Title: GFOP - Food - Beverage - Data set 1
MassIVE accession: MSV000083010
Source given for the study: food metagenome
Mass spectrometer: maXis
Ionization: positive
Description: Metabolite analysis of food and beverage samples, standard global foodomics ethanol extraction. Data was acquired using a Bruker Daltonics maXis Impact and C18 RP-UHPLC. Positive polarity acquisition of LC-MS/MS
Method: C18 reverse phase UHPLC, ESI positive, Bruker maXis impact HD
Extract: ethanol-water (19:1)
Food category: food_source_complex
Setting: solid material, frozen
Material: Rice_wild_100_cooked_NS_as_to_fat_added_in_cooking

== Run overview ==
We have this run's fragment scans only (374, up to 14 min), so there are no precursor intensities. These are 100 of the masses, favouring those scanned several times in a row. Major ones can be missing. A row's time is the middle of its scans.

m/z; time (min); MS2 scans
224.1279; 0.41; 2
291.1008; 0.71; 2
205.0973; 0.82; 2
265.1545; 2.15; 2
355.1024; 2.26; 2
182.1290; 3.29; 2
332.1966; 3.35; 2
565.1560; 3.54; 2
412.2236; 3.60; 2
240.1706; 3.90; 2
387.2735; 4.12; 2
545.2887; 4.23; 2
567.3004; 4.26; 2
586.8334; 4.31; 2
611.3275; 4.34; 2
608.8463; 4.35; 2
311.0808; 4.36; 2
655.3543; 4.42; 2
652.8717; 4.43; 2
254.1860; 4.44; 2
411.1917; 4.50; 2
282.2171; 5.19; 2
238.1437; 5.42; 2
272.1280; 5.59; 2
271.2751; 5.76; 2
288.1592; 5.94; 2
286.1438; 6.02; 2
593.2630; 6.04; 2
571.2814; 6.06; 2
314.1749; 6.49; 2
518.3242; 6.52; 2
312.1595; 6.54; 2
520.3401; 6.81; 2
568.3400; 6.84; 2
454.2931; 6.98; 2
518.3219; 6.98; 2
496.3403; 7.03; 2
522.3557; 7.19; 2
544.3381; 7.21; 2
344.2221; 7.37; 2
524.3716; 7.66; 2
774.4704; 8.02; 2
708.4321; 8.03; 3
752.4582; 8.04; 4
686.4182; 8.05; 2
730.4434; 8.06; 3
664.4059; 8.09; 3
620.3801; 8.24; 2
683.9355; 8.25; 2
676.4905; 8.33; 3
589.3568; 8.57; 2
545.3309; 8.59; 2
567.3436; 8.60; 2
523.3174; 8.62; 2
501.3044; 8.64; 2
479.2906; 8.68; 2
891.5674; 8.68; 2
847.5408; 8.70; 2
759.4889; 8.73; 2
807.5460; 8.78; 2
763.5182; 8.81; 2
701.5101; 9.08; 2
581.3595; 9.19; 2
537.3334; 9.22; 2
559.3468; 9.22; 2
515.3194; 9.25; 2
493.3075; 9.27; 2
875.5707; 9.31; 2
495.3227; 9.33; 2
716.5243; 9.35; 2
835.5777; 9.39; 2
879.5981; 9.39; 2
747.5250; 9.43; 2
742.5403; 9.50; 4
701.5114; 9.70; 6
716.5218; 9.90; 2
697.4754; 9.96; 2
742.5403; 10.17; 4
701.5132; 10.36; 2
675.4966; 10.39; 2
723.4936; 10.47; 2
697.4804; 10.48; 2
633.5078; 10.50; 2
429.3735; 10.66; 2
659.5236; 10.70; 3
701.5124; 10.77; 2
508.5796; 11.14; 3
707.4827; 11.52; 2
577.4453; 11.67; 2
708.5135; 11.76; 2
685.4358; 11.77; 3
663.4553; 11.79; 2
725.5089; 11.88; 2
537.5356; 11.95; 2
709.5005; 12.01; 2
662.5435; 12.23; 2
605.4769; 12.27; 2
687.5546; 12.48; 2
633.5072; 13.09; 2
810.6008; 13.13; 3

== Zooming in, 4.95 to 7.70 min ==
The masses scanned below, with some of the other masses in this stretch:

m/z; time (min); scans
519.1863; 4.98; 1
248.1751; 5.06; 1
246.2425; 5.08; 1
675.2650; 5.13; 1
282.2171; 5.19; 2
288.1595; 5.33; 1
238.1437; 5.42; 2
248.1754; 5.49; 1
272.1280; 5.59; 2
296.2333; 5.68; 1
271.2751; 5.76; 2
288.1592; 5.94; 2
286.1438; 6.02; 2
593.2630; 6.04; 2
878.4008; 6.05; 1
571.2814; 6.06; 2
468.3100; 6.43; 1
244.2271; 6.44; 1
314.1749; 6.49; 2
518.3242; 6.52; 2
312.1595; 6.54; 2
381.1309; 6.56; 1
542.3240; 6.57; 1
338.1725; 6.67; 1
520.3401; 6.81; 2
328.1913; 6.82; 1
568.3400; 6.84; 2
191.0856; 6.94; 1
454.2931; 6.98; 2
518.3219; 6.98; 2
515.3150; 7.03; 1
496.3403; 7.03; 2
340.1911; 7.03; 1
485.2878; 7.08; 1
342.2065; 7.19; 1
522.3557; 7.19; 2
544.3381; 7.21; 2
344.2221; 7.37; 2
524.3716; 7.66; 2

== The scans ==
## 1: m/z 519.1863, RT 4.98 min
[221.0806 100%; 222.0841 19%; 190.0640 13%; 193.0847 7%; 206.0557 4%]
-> Ion C26H31O11+, likely [M+H]+ of C26H30O11; structure open. Confidence 0.85.
Assigned peaks:
221.0806 C12H13O4+
Structure candidates for C26H30O11 [M+H]+, most likely first:
COc1cc(C=CC(=O)OCC2OC(Oc3ccc(C(C)=O)cc3)C(O)C(O)C2O)cc(OC)c1OC 39%
something else 61%

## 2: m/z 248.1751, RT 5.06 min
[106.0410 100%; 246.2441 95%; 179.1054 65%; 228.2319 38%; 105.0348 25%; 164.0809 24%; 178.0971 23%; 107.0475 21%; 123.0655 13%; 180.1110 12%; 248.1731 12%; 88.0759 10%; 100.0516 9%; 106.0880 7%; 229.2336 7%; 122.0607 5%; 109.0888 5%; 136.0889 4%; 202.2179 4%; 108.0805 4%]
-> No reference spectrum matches. Formula: undetermined. By mass alone: 122.0607 C7H8NO+, 88.0759 C4H10NO+.

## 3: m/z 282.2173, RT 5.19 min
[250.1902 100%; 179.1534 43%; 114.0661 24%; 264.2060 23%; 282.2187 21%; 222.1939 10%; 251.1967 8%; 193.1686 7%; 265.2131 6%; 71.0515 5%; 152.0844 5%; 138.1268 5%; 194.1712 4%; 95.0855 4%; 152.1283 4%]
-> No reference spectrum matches. Formula: undetermined. Mass differences fit H2O to 264.2060, CH4O to 250.1902. By mass alone: 114.0661 C4H8N3O+.

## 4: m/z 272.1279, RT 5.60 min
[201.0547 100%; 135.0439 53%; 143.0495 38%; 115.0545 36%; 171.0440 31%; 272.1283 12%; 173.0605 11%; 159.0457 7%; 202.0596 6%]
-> Piperyline, C16H17NO3, [M+H]+, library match (level 2). SMILES O1COc2ccc(C=CC=CC(=O)N3CCCC3)cc21.
Assigned peaks:
115.0545 C9H7+
135.0439 C8H7O2+
143.0495 C10H7O+
171.0440 C11H7O2+
173.0605 C11H9O2+ from *C=CC=Cc1ccc2c(c1)OCO2
201.0547 C12H9O3+ from *C(=O)C=CC=Cc1ccc2c(c1)OCO2
272.1283 C16H18NO3+ (precursor)

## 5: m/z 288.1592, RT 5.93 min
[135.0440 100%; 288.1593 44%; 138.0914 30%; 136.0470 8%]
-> Putatively Piperanine (C17H21NO3, [M+H]+): O=C(C=CCCc1ccc2c(c1)OCO2)N1CCCCC1.
Assigned peaks:
135.0440 C8H7O2+ methylenedioxybenzyl or methoxybenzoyl
138.0914 C8H12NO+ from *C=CC(=O)N1CCCCC1
288.1593 C17H22NO3+ (precursor)

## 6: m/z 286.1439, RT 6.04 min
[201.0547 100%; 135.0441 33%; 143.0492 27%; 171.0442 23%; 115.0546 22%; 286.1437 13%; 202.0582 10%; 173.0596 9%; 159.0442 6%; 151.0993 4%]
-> Level 2: Piperine | C17H19NO3 | [M+H]+ | O=C(C=CC=Cc1ccc2c(c1)OCO2)N1CCCCC1.
Assigned peaks:
115.0546 C9H7+
135.0441 C8H7O2+
143.0492 C10H7O+
159.0442 C10H7O2+
171.0442 C11H7O2+
173.0596 C11H9O2+ from *C=CC=Cc1ccc2c(c1)OCO2
201.0547 C12H9O3+ from *C(=O)C=CC=Cc1ccc2c(c1)OCO2
286.1437 C17H20NO3+ (precursor)

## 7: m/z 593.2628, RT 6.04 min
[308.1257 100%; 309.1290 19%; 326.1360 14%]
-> Elutes with scan 6, and together they fit one molecule, C17H19NO3, as [M+H]+ there and [2M+Na]+ here. That would make the ion C34H38N2NaO6+.
Assigned peaks:
308.1257 C17H19NNaO3+
326.1360 C17H21NNaO4+

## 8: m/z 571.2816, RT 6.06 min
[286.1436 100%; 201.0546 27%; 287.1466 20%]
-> Comes out with scan 6, and the two masses fit one molecule, C17H19NO3, as [M+H]+ there and [2M+H]+ here. The ion is then C34H39N2O6+.
Assigned peaks:
201.0546 C12H9O3+
286.1436 C17H20NO3+

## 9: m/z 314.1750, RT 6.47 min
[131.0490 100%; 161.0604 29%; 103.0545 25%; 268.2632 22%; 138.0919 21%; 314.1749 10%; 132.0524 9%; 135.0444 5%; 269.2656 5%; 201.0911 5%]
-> Ion formula C19H24NO3+; adduct and structure open. Confidence 1.00.
Assigned peaks:
103.0545 C8H7+
131.0490 C9H7O+
135.0444 C8H7O2+
138.0919 C8H12NO+
161.0604 C10H9O2+
201.0911 C13H13O2+
314.1749 C19H24NO3+ (precursor)

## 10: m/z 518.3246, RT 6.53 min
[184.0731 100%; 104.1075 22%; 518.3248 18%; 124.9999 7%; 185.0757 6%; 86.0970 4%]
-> lysophosphatidylcholine; LPC 18:3; C26H48NO7P; [M+H]+. Double-bond position and branching are not determined.
Assigned peaks:
86.0970 C5H12N+
104.1075 C5H14NO+
124.9999 C2H6O4P+
184.0731 C5H15NO4P+
518.3248 C26H49NO7P+ (precursor)

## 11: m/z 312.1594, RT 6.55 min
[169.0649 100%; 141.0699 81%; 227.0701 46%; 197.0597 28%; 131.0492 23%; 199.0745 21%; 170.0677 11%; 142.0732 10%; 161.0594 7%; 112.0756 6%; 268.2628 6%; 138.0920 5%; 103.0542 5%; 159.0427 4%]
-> Ion formula C19H22NO3+; adduct and structure open. Confidence 1.00.
Assigned peaks:
103.0542 C8H7+
112.0756 C6H10NO+
131.0492 C9H7O+
138.0920 C8H12NO+
141.0699 C11H9+
161.0594 C10H9O2+
169.0649 C12H9O+
197.0597 C13H9O2+
199.0745 C13H11O2+
227.0701 C14H11O3+ (C5H11N lost)

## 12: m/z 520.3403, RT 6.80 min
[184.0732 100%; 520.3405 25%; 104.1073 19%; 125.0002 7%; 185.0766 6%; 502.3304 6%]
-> lysophosphatidylcholine; LPC 18:2; C26H50NO7P; [M+H]+.
Assigned peaks:
104.1073 C5H14NO+
125.0002 C2H6O4P+
184.0732 C5H15NO4P+
502.3304 C26H49NO6P+ (H2O lost)
520.3405 C26H51NO7P+ (precursor)

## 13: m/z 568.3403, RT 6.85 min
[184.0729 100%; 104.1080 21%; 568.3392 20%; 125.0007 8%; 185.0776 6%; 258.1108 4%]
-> lysophosphatidylcholine; LPC 22:6; C30H50NO7P; [M+H]+.
Assigned peaks:
104.1080 C5H14NO+
125.0007 C2H6O4P+
184.0729 C5H15NO4P+
258.1108 C8H21NO6P+
568.3392 C30H51NO7P+ (precursor)

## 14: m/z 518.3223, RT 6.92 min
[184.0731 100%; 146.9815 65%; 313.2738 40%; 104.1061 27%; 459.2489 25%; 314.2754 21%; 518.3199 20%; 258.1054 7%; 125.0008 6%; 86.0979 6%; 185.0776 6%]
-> Ion formula C24H50NNaO7P+; adduct and structure open. Confidence 1.00. Likely class: Glycerophospholipids.
Assigned peaks:
104.1061 C5H14NO+
146.9815 C2H5NaO4P+
313.2738 C19H37O3+
459.2489 C21H41NaO7P+ (C3H9N lost)
518.3199 C24H50NNaO7P+ (precursor)

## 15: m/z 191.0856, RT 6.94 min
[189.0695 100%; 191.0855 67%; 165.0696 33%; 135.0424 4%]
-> Ion formula C15H11+; adduct and structure open.

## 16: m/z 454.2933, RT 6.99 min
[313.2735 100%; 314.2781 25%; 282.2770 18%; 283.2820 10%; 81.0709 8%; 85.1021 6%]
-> LPE 16:0, C21H44NO7P, [M+H]+; lysophosphatidylethanolamine by its class-specific fragments.
Assigned peaks:
81.0709 C6H9+
85.1021 C6H13+
313.2735 C19H37O3+

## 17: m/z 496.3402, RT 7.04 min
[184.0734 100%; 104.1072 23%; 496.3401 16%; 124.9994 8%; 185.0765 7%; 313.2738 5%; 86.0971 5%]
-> LPC 16:0, C24H50NO7P, [M+H]+; lysophosphatidylcholine by its class-specific fragments. The spectrum gives chain length, not branching or attachment site.
Assigned peaks:
86.0971 C5H12N+
104.1072 C5H14NO+
124.9994 C2H6O4P+
184.0734 C5H15NO4P+
313.2738 C19H37O3+
496.3401 C24H51NO7P+ (precursor)

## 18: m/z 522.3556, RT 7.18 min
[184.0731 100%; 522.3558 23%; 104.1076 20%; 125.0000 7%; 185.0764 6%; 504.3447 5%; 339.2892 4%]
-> lysophosphatidylcholine; LPC 18:1; C26H52NO7P; [M+H]+.
Assigned peaks:
104.1076 C5H14NO+
125.0000 C2H6O4P+
184.0731 C5H15NO4P+
339.2892 C21H39O3+
504.3447 C26H51NO6P+ (H2O lost)
522.3558 C26H53NO7P+ (precursor)

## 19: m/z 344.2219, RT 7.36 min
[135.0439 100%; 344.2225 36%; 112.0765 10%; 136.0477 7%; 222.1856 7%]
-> C21H29NO3, seen as [M+H]+. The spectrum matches Piperolein B, O=C(CCCCCCC=Cc1ccc2c(c1)OCO2)N1CCCCC1 (MSI level 2).
Assigned peaks:
112.0765 C6H10NO+ from *C(=O)N1CCCCC1
135.0439 C8H7O2+
222.1856 C14H24NO+ from *C=CCCCCCCC(=O)N1CCCCC1
344.2225 C21H30NO3+ (precursor)

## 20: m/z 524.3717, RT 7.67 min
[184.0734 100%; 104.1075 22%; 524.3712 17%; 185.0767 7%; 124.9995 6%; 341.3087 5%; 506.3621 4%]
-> Fragments are those of a lysophosphatidylcholine. Mass fits LPC 18:0, C26H54NO7P, as [M+H]+. Branching and the place of the chain on the backbone are not determined.
Assigned peaks:
104.1075 C5H14NO+
124.9995 C2H6O4P+
184.0734 C5H15NO4P+
506.3621 C26H53NO6P+ (H2O lost)
524.3712 C26H55NO7P+ (precursor)

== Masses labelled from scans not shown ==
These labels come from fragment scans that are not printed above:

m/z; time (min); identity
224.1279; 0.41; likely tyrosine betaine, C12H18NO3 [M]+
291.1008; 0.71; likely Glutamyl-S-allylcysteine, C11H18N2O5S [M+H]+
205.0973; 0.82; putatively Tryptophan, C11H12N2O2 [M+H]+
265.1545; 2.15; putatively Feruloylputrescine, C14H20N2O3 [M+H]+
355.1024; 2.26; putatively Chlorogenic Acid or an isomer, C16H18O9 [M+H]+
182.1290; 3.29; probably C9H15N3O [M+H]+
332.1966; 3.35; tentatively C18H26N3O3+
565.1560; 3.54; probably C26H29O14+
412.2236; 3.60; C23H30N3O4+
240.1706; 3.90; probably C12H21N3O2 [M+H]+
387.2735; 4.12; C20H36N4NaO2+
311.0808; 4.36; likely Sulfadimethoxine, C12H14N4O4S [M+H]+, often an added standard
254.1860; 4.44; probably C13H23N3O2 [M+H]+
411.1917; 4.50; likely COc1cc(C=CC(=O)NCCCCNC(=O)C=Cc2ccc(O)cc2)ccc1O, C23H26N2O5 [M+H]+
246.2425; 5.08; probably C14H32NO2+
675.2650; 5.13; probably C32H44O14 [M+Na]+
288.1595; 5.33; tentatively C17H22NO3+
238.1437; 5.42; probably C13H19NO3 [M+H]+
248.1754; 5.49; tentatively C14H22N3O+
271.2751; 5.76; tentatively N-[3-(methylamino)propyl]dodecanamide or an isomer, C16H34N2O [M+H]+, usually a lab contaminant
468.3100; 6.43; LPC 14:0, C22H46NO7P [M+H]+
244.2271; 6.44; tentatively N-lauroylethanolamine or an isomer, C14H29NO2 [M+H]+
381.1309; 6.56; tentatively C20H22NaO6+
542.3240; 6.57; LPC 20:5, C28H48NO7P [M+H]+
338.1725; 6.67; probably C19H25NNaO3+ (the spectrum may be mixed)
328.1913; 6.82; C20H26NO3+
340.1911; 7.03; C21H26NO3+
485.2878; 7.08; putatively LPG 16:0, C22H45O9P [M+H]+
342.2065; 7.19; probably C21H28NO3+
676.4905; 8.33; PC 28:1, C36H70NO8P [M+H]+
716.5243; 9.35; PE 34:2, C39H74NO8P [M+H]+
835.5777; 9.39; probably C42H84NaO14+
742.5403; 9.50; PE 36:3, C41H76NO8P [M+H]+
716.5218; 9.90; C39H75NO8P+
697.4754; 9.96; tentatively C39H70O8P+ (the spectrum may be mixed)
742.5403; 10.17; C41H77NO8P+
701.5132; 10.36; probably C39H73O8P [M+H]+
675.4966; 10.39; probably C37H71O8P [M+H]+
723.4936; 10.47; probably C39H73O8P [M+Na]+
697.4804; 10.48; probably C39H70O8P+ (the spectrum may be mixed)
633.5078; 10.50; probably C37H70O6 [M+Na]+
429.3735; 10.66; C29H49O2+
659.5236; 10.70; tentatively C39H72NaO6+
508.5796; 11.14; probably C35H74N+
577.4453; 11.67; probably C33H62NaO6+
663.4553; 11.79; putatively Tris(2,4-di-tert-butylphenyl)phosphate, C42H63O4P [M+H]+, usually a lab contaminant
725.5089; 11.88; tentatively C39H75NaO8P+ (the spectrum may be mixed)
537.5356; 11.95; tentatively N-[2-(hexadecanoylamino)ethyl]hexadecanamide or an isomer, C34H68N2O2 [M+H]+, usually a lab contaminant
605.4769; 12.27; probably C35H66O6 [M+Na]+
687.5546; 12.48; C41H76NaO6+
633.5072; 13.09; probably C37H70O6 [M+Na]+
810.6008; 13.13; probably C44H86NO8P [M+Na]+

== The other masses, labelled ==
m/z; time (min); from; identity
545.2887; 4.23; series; probably an ethoxylated polymer, one of a series with steps of C2H4O
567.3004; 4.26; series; probably an ethoxylated polymer, one of a series with steps of C2H4O
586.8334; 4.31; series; probably an ethoxylated polymer, one of a series with steps of C2H4O
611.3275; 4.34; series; probably an ethoxylated polymer, one of a series with steps of C2H4O
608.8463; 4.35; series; probably an ethoxylated polymer, one of a series with steps of C2H4O
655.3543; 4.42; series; probably an ethoxylated polymer, one of a series with steps of C2H4O
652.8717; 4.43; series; probably an ethoxylated polymer, one of a series with steps of C2H4O
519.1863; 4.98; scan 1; probably C26H30O11 [M+H]+
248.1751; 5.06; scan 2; unlabelled
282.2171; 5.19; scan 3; unlabelled
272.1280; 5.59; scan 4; putatively Piperyline, C16H17NO3 [M+H]+
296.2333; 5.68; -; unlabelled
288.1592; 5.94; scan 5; putatively Piperanine, C17H21NO3 [M+H]+
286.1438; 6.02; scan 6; putatively Piperine, C17H19NO3 [M+H]+
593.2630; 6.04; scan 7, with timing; probably [2M+Na]+ of the molecule that gives 286.1438 (putatively Piperine)
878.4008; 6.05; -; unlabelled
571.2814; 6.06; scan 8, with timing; probably [2M+H]+ of the molecule that gives 286.1438 (putatively Piperine)
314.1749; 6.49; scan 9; C19H24NO3+
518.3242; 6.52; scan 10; LPC 18:3, C26H48NO7P [M+H]+
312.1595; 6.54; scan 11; C19H22NO3+
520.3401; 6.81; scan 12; LPC 18:2, C26H50NO7P [M+H]+
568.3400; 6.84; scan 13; LPC 22:6, C30H50NO7P [M+H]+
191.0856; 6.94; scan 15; probably C15H11+
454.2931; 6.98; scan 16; LPE 16:0, C21H44NO7P [M+H]+
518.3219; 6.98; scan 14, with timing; probably [M+Na]+ of the molecule that gives 496.3403 (LPC 16:0)
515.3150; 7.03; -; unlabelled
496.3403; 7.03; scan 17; LPC 16:0, C24H50NO7P [M+H]+
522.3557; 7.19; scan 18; LPC 18:1, C26H52NO7P [M+H]+
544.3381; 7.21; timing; probably [M+Na]+ of the molecule that gives 522.3557 (LPC 18:1)
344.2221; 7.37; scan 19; putatively Piperolein B, C21H29NO3 [M+H]+
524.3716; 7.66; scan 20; LPC 18:0, C26H54NO7P [M+H]+
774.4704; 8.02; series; probably an ethoxylated polymer, one of a series with steps of C2H4O
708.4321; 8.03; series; probably an ethoxylated polymer, one of a series with steps of C2H4O
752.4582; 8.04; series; probably an ethoxylated polymer, one of a series with steps of C2H4O
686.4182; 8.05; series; probably an ethoxylated polymer, one of a series with steps of C2H4O
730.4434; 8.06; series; probably an ethoxylated polymer, one of a series with steps of C2H4O
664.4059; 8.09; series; probably an ethoxylated polymer, one of a series with steps of C2H4O
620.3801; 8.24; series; probably an ethoxylated polymer, one of a series with steps of C2H4O
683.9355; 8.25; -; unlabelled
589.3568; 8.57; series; probably an ethoxylated polymer, one of a series with steps of C2H4O
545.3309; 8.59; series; probably an ethoxylated polymer, one of a series with steps of C2H4O
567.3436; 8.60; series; probably an ethoxylated polymer, one of a series with steps of C2H4O
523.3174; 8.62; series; probably an ethoxylated polymer, one of a series with steps of C2H4O
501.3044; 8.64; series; probably an ethoxylated polymer, one of a series with steps of C2H4O
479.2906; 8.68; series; probably an ethoxylated polymer, one of a series with steps of C2H4O
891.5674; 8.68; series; probably an ethoxylated polymer, one of a series with steps of C2H4O
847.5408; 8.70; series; probably an ethoxylated polymer, one of a series with steps of C2H4O
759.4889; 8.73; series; probably an ethoxylated polymer, one of a series with steps of C2H4O
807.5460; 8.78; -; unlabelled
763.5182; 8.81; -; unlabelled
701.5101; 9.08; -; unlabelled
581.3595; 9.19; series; probably an ethoxylated polymer, one of a series with steps of C2H4O
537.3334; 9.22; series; probably an ethoxylated polymer, one of a series with steps of C2H4O
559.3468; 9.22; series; probably an ethoxylated polymer, one of a series with steps of C2H4O
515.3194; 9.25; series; probably an ethoxylated polymer, one of a series with steps of C2H4O
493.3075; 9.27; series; probably an ethoxylated polymer, one of a series with steps of C2H4O
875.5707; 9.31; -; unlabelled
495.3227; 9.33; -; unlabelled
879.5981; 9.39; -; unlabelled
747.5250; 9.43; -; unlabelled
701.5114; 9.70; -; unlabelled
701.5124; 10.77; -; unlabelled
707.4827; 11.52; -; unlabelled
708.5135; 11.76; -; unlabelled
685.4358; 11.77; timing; probably [M+Na]+ of the molecule that gives 663.4553 (putatively Tris(2,4-di-tert-butylphenyl)phosphate), usually a lab contaminant
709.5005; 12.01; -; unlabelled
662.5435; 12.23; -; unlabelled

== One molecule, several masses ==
- At 6.02 min, 3 masses probably come from one molecule, putatively Piperine (C17H19NO3): 286.1438 [M+H]+, 571.2814 [2M+H]+ and 593.2630 [2M+Na]+.
- At 7.03 min, 2 masses probably come from one molecule, LPC 16:0 (C24H50NO7P): 496.3403 [M+H]+ and 518.3219 [M+Na]+.
- At 7.19 min, 2 masses probably come from one molecule, LPC 18:1 (C26H52NO7P): 522.3557 [M+H]+ and 544.3381 [M+Na]+.
- At 11.79 min, 2 masses probably come from one molecule, putatively Tris(2,4-di-tert-butylphenyl)phosphate (C42H63O4P), usually a lab contaminant: 663.4553 [M+H]+ and 685.4358 [M+Na]+.